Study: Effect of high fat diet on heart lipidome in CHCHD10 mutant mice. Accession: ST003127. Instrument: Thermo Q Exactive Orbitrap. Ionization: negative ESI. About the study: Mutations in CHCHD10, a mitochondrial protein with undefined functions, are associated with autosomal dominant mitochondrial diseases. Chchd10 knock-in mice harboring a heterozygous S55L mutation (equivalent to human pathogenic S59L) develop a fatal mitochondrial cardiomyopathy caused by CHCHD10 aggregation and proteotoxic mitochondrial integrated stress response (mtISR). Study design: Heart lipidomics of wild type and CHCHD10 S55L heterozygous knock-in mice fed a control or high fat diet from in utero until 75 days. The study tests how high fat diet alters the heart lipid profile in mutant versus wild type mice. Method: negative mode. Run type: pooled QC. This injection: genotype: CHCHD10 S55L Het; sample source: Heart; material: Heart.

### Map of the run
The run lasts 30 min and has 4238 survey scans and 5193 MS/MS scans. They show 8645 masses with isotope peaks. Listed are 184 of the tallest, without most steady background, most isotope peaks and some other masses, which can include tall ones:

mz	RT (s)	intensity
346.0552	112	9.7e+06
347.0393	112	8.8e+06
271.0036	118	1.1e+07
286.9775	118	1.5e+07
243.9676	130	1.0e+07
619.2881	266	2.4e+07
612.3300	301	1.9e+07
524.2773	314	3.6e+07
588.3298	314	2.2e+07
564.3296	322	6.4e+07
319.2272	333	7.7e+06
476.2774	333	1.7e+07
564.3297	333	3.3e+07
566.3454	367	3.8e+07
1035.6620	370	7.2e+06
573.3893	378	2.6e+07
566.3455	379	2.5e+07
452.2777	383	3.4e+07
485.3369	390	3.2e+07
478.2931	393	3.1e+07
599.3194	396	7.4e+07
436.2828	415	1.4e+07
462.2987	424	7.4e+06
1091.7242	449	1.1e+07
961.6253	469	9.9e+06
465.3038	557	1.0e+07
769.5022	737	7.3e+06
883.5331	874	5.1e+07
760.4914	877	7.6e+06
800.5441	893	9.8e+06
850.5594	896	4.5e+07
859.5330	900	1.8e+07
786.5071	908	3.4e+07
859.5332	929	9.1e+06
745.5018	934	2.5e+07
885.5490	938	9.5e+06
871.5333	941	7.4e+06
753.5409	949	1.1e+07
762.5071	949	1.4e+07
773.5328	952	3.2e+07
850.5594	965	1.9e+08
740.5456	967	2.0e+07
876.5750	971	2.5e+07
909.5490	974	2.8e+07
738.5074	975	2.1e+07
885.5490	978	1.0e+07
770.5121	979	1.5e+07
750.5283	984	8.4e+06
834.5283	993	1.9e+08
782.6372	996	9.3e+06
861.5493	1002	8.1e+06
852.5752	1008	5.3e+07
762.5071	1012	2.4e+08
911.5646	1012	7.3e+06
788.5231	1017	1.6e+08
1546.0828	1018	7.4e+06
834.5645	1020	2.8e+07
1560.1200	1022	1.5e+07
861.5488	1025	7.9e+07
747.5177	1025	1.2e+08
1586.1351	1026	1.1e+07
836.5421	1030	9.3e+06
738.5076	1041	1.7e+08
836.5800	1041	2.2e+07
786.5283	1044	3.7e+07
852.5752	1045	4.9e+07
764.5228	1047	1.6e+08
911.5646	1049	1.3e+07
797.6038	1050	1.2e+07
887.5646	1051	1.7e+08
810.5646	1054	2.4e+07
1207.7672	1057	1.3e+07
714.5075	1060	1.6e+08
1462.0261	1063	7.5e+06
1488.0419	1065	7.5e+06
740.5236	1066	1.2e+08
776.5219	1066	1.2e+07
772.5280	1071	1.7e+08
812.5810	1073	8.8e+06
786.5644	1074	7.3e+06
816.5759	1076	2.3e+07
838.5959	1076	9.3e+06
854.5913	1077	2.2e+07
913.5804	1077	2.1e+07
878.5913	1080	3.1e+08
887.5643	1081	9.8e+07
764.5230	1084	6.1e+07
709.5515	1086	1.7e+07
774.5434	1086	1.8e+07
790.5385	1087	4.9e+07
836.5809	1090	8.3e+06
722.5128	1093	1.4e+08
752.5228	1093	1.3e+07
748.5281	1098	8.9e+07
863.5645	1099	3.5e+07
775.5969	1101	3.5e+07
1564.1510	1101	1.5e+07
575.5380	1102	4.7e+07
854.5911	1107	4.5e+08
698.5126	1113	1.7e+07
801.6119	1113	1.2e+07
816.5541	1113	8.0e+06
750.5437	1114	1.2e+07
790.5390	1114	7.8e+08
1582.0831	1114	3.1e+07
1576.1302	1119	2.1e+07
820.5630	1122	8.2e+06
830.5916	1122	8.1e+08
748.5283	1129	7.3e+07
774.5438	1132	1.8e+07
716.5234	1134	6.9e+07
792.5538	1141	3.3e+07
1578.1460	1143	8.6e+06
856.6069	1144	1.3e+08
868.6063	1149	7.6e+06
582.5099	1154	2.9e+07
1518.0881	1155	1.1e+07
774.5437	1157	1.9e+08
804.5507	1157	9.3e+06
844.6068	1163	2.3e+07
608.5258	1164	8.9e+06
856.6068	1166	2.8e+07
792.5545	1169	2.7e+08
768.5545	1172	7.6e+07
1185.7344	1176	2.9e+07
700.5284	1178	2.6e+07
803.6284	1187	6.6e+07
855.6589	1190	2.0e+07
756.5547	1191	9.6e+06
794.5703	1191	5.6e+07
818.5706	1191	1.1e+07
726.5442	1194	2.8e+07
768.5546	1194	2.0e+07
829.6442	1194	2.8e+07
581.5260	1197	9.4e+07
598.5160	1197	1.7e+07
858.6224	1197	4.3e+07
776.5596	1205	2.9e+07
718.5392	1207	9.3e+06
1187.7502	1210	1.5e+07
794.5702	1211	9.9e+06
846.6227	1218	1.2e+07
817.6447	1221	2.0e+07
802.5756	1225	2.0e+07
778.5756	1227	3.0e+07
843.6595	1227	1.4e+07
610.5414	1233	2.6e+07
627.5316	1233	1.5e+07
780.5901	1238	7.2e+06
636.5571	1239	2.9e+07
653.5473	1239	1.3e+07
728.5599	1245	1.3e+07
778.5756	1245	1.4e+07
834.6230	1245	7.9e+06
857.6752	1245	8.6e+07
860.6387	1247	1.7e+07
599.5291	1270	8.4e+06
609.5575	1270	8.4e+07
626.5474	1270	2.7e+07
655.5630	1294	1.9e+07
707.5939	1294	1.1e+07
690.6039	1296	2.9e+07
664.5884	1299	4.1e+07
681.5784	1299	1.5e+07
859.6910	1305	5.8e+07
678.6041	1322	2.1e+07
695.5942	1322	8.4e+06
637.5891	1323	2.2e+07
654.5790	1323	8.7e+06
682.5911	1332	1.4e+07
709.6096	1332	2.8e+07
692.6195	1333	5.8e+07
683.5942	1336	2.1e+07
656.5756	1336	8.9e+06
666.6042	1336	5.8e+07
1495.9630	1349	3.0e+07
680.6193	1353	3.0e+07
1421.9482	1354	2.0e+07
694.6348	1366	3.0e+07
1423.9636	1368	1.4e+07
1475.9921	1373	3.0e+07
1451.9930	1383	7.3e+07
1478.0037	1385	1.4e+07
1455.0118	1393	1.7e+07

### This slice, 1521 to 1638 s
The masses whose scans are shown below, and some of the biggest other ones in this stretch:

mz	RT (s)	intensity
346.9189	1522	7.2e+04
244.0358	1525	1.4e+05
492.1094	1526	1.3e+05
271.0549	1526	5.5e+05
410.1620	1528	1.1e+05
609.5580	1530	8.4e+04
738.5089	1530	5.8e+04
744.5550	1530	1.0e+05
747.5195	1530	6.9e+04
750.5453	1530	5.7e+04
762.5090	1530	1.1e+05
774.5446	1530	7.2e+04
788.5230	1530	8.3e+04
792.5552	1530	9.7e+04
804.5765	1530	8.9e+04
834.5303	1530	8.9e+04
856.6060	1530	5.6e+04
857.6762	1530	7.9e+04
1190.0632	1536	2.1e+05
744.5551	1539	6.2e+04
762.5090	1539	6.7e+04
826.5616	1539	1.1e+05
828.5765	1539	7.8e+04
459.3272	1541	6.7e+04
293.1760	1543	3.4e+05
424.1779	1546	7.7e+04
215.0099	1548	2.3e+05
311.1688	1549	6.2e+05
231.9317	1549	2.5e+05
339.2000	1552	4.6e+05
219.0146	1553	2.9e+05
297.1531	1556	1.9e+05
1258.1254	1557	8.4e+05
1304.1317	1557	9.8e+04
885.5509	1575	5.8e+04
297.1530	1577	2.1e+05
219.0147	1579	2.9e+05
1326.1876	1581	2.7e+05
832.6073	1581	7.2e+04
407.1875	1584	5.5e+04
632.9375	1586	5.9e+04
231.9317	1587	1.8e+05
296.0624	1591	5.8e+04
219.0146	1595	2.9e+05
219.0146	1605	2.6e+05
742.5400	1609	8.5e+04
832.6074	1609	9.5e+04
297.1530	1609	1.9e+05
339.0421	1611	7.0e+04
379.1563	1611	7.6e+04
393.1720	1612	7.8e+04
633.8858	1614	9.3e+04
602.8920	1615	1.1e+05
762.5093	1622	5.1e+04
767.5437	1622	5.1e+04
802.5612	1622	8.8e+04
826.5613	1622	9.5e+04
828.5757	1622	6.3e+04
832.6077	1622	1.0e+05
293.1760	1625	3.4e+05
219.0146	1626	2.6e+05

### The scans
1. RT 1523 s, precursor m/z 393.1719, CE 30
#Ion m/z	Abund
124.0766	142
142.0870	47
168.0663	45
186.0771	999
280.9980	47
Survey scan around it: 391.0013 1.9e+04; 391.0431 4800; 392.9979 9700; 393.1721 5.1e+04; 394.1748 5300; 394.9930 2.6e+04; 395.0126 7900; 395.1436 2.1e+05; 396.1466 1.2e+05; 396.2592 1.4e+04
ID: Tentative formulas, best first: C12H29N2O12- 0.16.

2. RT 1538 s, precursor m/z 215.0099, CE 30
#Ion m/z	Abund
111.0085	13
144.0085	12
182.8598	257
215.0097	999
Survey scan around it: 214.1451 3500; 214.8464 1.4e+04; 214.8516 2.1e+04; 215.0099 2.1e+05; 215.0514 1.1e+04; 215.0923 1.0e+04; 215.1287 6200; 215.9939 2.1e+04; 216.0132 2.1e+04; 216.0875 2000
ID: Reads as inorganic or metal-containing ion. Estimated probability 0.80.

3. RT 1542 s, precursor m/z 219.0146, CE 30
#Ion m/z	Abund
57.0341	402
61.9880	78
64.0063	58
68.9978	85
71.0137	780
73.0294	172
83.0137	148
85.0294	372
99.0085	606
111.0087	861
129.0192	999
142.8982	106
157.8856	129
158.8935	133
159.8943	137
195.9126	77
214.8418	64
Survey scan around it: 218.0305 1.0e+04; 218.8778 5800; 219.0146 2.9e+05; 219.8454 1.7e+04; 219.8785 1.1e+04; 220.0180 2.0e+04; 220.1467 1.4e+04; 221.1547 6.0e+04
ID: Ion formula C7H7O8-; adduct and structure open. Estimated probability 0.99.
Annotated peaks: m/z 57.0341 C3H5O- (C4H2O7 lost) | m/z 68.9978 C3HO2- (C4H6O6 lost) | m/z 71.0137 C3H3O2- (C4H4O6 lost) | m/z 73.0294 C3H5O2- (C4H2O6 lost) | m/z 83.0137 C4H3O2- (C3H4O6 lost) | m/z 85.0294 C4H5O2- (C3H2O6 lost) | m/z 99.0085 C4H3O3- (C3H4O5 lost) | m/z 111.0087 C5H3O3- (C2H4O5 lost) | m/z 129.0192 C5H5O4- (C2H2O4 lost)

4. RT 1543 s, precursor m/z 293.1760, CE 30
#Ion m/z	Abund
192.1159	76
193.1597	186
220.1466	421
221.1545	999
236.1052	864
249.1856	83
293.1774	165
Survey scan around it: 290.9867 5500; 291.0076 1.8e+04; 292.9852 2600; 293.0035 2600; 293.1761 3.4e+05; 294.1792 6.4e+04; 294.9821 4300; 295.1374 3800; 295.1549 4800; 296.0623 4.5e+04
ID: Likely CC(C)(C)C1=CC(O)(CCC(=O)O)C=C(C(C)(C)C)C1=O or a close isomer (C17H26O4, [M-H]-). Estimated probability 0.82. Class: Prenol lipids.
Annotated peaks: m/z 193.1597 C13H21O- (C4H4O3 lost) | m/z 220.1466 C14H20O2-• | m/z 221.1545 C14H21O2- (C3H4O2 lost) | m/z 236.1052 C13H16O4-• | m/z 249.1856 C16H25O2- (CO2 lost) | m/z 293.1774 C17H25O4- precursor
Possible structures for C17H26O4 [M-H]- (probability): 0.46 CC(C)(C)C1=CC(O)(CCC(=O)O)C=C(C(C)(C)C)C1=O | 0.54 not listed

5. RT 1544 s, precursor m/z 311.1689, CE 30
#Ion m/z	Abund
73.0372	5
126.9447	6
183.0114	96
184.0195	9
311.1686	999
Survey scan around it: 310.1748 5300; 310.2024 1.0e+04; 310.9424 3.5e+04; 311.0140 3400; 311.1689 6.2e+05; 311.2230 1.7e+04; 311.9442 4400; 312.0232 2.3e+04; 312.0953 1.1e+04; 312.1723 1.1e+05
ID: C17H27O3S-; most likely C17H28O3S as [M-H]-. No structure assigned. Estimated probability 0.72. Class: Benzene and substituted derivatives.
Annotated peaks: m/z 183.0114 C8H7O3S- (C9H20 lost) | m/z 311.1686 C17H27O3S- precursor
Possible structures for C17H28O3S [M-H]- (probability): 0.23 4-undecan-3-ylbenzenesulfonic acid, CCCCCCCCC(CC)c1ccc(S(=O)(=O)O)cc1 | 0.12 C11-LAS, CCCCCCC(CCCC)c1ccc(S(=O)(=O)O)cc1 | 0.05 4-undecylbenzenesulfonic acid, CCCCCCCCCCCc1ccc(S(=O)(=O)O)cc1 | 0.60 not listed

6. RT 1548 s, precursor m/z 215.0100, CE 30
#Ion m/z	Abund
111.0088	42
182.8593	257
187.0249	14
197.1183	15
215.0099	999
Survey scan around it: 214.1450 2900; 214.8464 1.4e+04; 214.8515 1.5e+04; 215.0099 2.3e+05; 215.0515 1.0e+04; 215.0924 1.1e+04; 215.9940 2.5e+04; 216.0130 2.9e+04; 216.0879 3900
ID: Reads as inorganic or metal-containing ion. This scan alone may not settle the call. Estimated probability 0.78.

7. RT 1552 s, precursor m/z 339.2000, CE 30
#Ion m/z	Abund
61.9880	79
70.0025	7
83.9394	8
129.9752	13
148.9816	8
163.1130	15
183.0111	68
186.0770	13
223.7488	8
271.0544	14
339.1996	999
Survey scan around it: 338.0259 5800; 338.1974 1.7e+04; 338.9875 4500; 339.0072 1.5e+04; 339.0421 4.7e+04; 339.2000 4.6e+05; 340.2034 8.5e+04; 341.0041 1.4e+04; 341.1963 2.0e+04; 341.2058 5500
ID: Ion formula probably C19H31O3S-.

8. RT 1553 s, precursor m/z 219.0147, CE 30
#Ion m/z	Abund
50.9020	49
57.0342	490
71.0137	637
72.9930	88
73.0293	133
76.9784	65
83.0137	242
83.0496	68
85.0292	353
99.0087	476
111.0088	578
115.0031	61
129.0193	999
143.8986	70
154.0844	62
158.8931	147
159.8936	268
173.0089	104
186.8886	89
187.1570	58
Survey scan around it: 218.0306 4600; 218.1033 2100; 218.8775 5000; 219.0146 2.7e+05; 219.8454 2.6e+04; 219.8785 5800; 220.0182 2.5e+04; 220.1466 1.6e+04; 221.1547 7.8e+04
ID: Ion formula C7H7O8-; adduct and structure open. Estimated probability 0.99.
Annotated peaks: m/z 57.0342 C3H5O- (C4H2O7 lost) | m/z 71.0137 C3H3O2- (C4H4O6 lost) | m/z 72.9930 C2HO3- (C5H6O5 lost) | m/z 73.0293 C3H5O2- (C4H2O6 lost) | m/z 83.0137 C4H3O2- (C3H4O6 lost) | m/z 85.0292 C4H5O2- (C3H2O6 lost) | m/z 99.0087 C4H3O3- (C3H4O5 lost) | m/z 111.0088 C5H3O3- (C2H4O5 lost) | m/z 115.0031 C4H3O4- (C3H4O4 lost) | m/z 129.0193 C5H5O4- (C2H2O4 lost) | m/z 173.0089 C6H5O6- (CH2O2 lost)

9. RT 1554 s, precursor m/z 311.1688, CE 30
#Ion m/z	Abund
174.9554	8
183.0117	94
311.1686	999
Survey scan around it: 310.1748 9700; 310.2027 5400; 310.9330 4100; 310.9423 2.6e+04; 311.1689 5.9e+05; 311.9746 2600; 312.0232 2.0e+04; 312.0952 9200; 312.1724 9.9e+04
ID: Ion formula probably C17H27O3S-. This scan alone may not settle the call. Estimated probability 0.70.
Annotated peaks: m/z 183.0117 C8H7O3S- (C9H20 lost) | m/z 311.1686 C17H27O3S- precursor
Possible structures for C17H28O3S [M-H]- (probability): 0.15 4-undecan-3-ylbenzenesulfonic acid, CCCCCCCCC(CC)c1ccc(S(=O)(=O)O)cc1 | 0.07 C11-LAS, CCCCCCC(CCCC)c1ccc(S(=O)(=O)O)cc1 | 0.03 4-undecylbenzenesulfonic acid, CCCCCCCCCCCc1ccc(S(=O)(=O)O)cc1 | 0.75 not listed

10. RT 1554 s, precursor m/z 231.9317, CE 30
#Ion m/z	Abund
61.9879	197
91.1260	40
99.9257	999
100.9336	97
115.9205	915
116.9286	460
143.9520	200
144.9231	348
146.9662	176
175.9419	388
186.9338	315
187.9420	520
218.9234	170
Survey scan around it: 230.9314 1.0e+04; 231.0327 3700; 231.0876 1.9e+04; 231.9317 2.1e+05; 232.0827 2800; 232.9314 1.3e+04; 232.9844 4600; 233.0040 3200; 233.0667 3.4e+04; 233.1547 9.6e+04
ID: Reads as inorganic or metal-containing ion. Estimated probability 0.80.

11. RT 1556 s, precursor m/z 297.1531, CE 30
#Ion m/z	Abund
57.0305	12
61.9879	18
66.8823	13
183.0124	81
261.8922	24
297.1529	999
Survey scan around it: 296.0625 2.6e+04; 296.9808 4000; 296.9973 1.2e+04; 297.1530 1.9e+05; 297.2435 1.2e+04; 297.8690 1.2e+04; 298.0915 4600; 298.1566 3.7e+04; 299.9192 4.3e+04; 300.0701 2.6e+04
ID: Ion formula probably C16H25O3S-. Estimated probability 0.53.
Annotated peaks: m/z 183.0124 C8H7O3S- (C8H18 lost) | m/z 297.1529 C16H25O3S- precursor

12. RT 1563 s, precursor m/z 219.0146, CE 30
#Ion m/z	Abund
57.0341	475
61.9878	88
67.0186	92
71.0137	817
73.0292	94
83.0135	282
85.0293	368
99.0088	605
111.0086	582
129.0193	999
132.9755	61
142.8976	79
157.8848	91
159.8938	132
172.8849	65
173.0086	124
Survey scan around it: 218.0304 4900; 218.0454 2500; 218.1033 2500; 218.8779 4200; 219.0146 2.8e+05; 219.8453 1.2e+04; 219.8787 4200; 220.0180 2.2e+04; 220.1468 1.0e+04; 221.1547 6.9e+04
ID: Ion formula C7H7O8-; adduct and structure open. Estimated probability 0.99.
Annotated peaks: m/z 57.0341 C3H5O- (C4H2O7 lost) | m/z 67.0186 C4H3O- (C3H4O7 lost) | m/z 71.0137 C3H3O2- (C4H4O6 lost) | m/z 73.0292 C3H5O2- (C4H2O6 lost) | m/z 83.0135 C4H3O2- (C3H4O6 lost) | m/z 85.0293 C4H5O2- (C3H2O6 lost) | m/z 99.0088 C4H3O3- (C3H4O5 lost) | m/z 111.0086 C5H3O3- (C2H4O5 lost) | m/z 129.0193 C5H5O4- (C2H2O4 lost) | m/z 173.0086 C6H5O6- (CH2O2 lost)

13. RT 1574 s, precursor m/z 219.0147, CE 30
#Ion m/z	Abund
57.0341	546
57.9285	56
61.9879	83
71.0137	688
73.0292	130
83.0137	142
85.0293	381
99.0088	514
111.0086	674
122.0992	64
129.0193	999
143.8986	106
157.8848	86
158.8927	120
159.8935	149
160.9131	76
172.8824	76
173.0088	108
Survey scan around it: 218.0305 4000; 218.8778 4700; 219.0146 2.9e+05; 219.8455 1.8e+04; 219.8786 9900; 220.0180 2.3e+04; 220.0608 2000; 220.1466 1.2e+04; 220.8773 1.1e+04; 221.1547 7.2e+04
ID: Ion formula C7H7O8-; adduct and structure open. Estimated probability 0.99.
Annotated peaks: m/z 57.0341 C3H5O- (C4H2O7 lost) | m/z 71.0137 C3H3O2- (C4H4O6 lost) | m/z 73.0292 C3H5O2- (C4H2O6 lost) | m/z 83.0137 C4H3O2- (C3H4O6 lost) | m/z 85.0293 C4H5O2- (C3H2O6 lost) | m/z 99.0088 C4H3O3- (C3H4O5 lost) | m/z 111.0086 C5H3O3- (C2H4O5 lost) | m/z 129.0193 C5H5O4- (C2H2O4 lost) | m/z 173.0088 C6H5O6- (CH2O2 lost)

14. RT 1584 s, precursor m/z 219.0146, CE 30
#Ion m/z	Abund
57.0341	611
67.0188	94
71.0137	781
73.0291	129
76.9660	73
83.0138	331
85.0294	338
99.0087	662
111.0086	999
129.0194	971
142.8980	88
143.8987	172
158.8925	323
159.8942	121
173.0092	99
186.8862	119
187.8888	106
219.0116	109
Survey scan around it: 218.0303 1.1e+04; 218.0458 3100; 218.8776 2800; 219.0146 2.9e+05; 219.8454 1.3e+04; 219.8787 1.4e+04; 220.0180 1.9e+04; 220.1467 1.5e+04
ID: Ion formula C7H7O8-; adduct and structure open. Estimated probability 0.99.
Annotated peaks: m/z 57.0341 C3H5O- (C4H2O7 lost) | m/z 67.0188 C4H3O- (C3H4O7 lost) | m/z 71.0137 C3H3O2- (C4H4O6 lost) | m/z 73.0291 C3H5O2- (C4H2O6 lost) | m/z 83.0138 C4H3O2- (C3H4O6 lost) | m/z 85.0294 C4H5O2- (C3H2O6 lost) | m/z 99.0087 C4H3O3- (C3H4O5 lost) | m/z 111.0086 C5H3O3- (C2H4O5 lost) | m/z 129.0194 C5H5O4- (C2H2O4 lost) | m/z 173.0092 C6H5O6- (CH2O2 lost)

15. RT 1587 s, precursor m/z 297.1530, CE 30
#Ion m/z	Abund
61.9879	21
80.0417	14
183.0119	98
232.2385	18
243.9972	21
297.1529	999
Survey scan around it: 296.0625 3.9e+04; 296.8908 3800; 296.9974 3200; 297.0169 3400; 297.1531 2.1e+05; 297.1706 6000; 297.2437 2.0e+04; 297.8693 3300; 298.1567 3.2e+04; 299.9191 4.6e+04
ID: Ion formula probably C16H25O3S-. Estimated probability 0.52.
Annotated peaks: m/z 183.0119 C8H7O3S- (C8H18 lost) | m/z 297.1529 C16H25O3S- precursor

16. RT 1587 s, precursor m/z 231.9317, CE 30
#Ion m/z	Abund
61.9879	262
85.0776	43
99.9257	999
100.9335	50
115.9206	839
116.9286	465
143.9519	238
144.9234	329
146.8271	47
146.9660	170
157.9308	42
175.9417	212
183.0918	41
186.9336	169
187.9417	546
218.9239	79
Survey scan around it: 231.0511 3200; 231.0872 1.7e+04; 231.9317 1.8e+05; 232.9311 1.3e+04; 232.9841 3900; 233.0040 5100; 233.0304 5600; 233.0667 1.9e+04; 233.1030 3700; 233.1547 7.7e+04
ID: Reads as inorganic or metal-containing ion. Estimated probability 0.80.

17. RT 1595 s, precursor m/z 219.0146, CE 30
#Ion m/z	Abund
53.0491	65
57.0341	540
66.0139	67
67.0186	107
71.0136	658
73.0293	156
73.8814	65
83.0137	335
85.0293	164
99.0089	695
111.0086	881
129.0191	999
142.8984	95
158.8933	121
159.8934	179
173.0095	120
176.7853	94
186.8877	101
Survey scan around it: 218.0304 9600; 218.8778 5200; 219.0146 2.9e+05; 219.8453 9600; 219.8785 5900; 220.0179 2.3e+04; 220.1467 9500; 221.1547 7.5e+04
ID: Ion formula C7H7O8-; adduct and structure open. Estimated probability 0.99.
Annotated peaks: m/z 57.0341 C3H5O- (C4H2O7 lost) | m/z 67.0186 C4H3O- (C3H4O7 lost) | m/z 71.0136 C3H3O2- (C4H4O6 lost) | m/z 73.0293 C3H5O2- (C4H2O6 lost) | m/z 83.0137 C4H3O2- (C3H4O6 lost) | m/z 85.0293 C4H5O2- (C3H2O6 lost) | m/z 99.0089 C4H3O3- (C3H4O5 lost) | m/z 111.0086 C5H3O3- (C2H4O5 lost) | m/z 129.0191 C5H5O4- (C2H2O4 lost) | m/z 173.0095 C6H5O6- (CH2O2 lost)

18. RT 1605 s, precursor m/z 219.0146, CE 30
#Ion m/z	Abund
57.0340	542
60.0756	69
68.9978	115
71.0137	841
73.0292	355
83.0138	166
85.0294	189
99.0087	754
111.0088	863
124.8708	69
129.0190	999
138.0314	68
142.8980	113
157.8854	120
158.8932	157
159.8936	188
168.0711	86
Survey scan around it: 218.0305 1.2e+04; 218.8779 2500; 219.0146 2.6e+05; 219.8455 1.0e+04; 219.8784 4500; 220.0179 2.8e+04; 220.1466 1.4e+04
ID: Ion formula C7H7O8-; adduct and structure open. Estimated probability 0.99.
Annotated peaks: m/z 57.0340 C3H5O- (C4H2O7 lost) | m/z 68.9978 C3HO2- (C4H6O6 lost) | m/z 71.0137 C3H3O2- (C4H4O6 lost) | m/z 73.0292 C3H5O2- (C4H2O6 lost) | m/z 83.0138 C4H3O2- (C3H4O6 lost) | m/z 85.0294 C4H5O2- (C3H2O6 lost) | m/z 99.0087 C4H3O3- (C3H4O5 lost) | m/z 111.0088 C5H3O3- (C2H4O5 lost) | m/z 129.0190 C5H5O4- (C2H2O4 lost)

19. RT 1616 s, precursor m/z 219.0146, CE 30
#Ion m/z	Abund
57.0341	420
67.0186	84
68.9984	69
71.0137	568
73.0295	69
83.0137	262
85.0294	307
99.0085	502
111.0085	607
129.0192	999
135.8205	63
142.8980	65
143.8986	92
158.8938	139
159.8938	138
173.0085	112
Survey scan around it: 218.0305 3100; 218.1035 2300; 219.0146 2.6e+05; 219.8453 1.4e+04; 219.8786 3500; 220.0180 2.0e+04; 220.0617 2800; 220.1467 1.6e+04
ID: Ion formula C7H7O8-; adduct and structure open. Estimated probability 0.99.
Annotated peaks: m/z 57.0341 C3H5O- (C4H2O7 lost) | m/z 67.0186 C4H3O- (C3H4O7 lost) | m/z 68.9984 C3HO2- (C4H6O6 lost) | m/z 71.0137 C3H3O2- (C4H4O6 lost) | m/z 73.0295 C3H5O2- (C4H2O6 lost) | m/z 83.0137 C4H3O2- (C3H4O6 lost) | m/z 85.0294 C4H5O2- (C3H2O6 lost) | m/z 99.0085 C4H3O3- (C3H4O5 lost) | m/z 111.0085 C5H3O3- (C2H4O5 lost) | m/z 129.0192 C5H5O4- (C2H2O4 lost) | m/z 173.0085 C6H5O6- (CH2O2 lost)

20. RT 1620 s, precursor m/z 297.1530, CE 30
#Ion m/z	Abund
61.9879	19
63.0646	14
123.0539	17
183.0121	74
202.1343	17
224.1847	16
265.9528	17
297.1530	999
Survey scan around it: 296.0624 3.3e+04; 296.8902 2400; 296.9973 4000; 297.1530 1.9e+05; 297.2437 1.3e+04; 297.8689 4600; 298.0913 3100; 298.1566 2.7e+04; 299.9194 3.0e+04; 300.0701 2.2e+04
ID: Ion formula C16H25O3S-; adduct and structure open. This scan alone may not settle the call.

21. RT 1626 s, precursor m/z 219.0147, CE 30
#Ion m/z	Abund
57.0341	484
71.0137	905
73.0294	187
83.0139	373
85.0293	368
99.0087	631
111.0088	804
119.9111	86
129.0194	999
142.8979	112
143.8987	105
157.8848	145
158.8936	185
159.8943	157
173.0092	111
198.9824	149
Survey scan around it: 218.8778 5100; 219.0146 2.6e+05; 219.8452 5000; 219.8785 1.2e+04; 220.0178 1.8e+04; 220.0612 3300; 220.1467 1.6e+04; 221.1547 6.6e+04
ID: Ion formula C7H7O8-; adduct and structure open. Estimated probability 0.99.
Annotated peaks: m/z 57.0341 C3H5O- (C4H2O7 lost) | m/z 71.0137 C3H3O2- (C4H4O6 lost) | m/z 73.0294 C3H5O2- (C4H2O6 lost) | m/z 83.0139 C4H3O2- (C3H4O6 lost) | m/z 85.0293 C4H5O2- (C3H2O6 lost) | m/z 99.0087 C4H3O3- (C3H4O5 lost) | m/z 111.0088 C5H3O3- (C2H4O5 lost) | m/z 129.0194 C5H5O4- (C2H2O4 lost) | m/z 173.0092 C6H5O6- (CH2O2 lost)

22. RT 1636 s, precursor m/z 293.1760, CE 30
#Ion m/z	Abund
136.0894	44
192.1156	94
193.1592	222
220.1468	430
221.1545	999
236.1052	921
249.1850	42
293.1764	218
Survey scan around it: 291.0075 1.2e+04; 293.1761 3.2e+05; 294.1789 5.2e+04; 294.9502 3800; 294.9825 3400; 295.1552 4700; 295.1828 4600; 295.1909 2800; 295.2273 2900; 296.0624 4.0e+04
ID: Likely CC(C)(C)C1=CC(O)(CCC(=O)O)C=C(C(C)(C)C)C1=O or a close isomer (C17H26O4, [M-H]-). Estimated probability 0.82. Class: Prenol lipids.
Annotated peaks: m/z 193.1592 C13H21O- (C4H4O3 lost) | m/z 220.1468 C14H20O2-• | m/z 221.1545 C14H21O2- (C3H4O2 lost) | m/z 236.1052 C13H16O4-• | m/z 249.1850 C16H25O2- (CO2 lost) | m/z 293.1764 C17H25O4- precursor
Possible structures for C17H26O4 [M-H]- (probability): 0.46 CC(C)(C)C1=CC(O)(CCC(=O)O)C=C(C(C)(C)C)C1=O | 0.54 not listed

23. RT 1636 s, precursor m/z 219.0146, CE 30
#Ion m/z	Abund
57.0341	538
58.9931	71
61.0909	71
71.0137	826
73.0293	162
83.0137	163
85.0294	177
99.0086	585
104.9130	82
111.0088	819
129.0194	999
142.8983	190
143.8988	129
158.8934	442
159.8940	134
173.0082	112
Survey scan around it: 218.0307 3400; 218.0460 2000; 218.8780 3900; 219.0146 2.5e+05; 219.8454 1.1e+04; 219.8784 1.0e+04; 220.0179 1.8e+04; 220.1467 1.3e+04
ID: Ion formula C7H7O8-; adduct and structure open. Estimated probability 0.99.
Annotated peaks: m/z 57.0341 C3H5O- (C4H2O7 lost) | m/z 71.0137 C3H3O2- (C4H4O6 lost) | m/z 73.0293 C3H5O2- (C4H2O6 lost) | m/z 83.0137 C4H3O2- (C3H4O6 lost) | m/z 85.0294 C4H5O2- (C3H2O6 lost) | m/z 99.0086 C4H3O3- (C3H4O5 lost) | m/z 111.0088 C5H3O3- (C2H4O5 lost) | m/z 129.0194 C5H5O4- (C2H2O4 lost) | m/z 173.0082 C6H5O6- (CH2O2 lost)

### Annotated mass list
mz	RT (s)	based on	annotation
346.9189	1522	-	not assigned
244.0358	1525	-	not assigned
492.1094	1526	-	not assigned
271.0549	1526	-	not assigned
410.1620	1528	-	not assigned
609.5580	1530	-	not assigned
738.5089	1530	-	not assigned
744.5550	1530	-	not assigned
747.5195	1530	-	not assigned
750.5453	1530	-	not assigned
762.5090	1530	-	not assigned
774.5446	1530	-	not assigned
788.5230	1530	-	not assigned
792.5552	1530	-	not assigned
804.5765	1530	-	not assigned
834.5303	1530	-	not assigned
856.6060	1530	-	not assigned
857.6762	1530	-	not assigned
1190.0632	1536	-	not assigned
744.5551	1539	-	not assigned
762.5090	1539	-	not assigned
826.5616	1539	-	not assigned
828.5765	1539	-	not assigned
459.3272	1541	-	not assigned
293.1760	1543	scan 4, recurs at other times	likely CC(C)(C)C1=CC(O)(CCC(=O)O)C=C(C(C)(C)C)C1=O or an isomer, C17H26O4 [M-H]-, usually a lab contaminant (perhaps background, or a peak's tail)
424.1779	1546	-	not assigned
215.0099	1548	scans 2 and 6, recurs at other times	probably an inorganic or metal-containing ion (perhaps background, or a peak's tail)
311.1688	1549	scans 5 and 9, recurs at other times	probably C17H28O3S [M-H]- (perhaps background, or a peak's tail)
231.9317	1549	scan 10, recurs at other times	probably an inorganic or metal-containing ion (perhaps background, or a peak's tail)
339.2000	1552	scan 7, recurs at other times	tentatively C19H31O3S- (perhaps background, or a peak's tail)
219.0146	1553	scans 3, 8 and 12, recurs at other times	C7H7O8- (perhaps background, or a peak's tail)
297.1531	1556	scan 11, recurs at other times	tentatively C16H25O3S- (perhaps background, or a peak's tail)
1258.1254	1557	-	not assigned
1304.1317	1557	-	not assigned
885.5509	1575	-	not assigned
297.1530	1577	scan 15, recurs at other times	tentatively C16H25O3S- (perhaps background, or a peak's tail)
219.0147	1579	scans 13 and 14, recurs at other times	C7H7O8- (perhaps background, or a peak's tail)
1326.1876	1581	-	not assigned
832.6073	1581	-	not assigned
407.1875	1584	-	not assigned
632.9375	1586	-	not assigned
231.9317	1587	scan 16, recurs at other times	probably an inorganic or metal-containing ion (perhaps background, or a peak's tail)
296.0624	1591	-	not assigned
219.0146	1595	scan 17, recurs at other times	C7H7O8- (perhaps background, or a peak's tail)
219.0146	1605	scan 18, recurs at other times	C7H7O8- (perhaps background, or a peak's tail)
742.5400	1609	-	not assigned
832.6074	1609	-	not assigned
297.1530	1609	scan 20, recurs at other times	probably C16H25O3S- (perhaps background, or a peak's tail)
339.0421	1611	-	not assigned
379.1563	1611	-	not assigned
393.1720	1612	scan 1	not assigned
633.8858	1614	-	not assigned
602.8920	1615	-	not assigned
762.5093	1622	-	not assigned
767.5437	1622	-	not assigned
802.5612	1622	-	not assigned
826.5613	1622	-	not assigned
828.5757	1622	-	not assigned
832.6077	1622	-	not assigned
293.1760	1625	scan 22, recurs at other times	likely CC(C)(C)C1=CC(O)(CCC(=O)O)C=C(C(C)(C)C)C1=O or an isomer, C17H26O4 [M-H]-, usually a lab contaminant (perhaps background, or a peak's tail)
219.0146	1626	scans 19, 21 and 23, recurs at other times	C7H7O8- (perhaps background, or a peak's tail)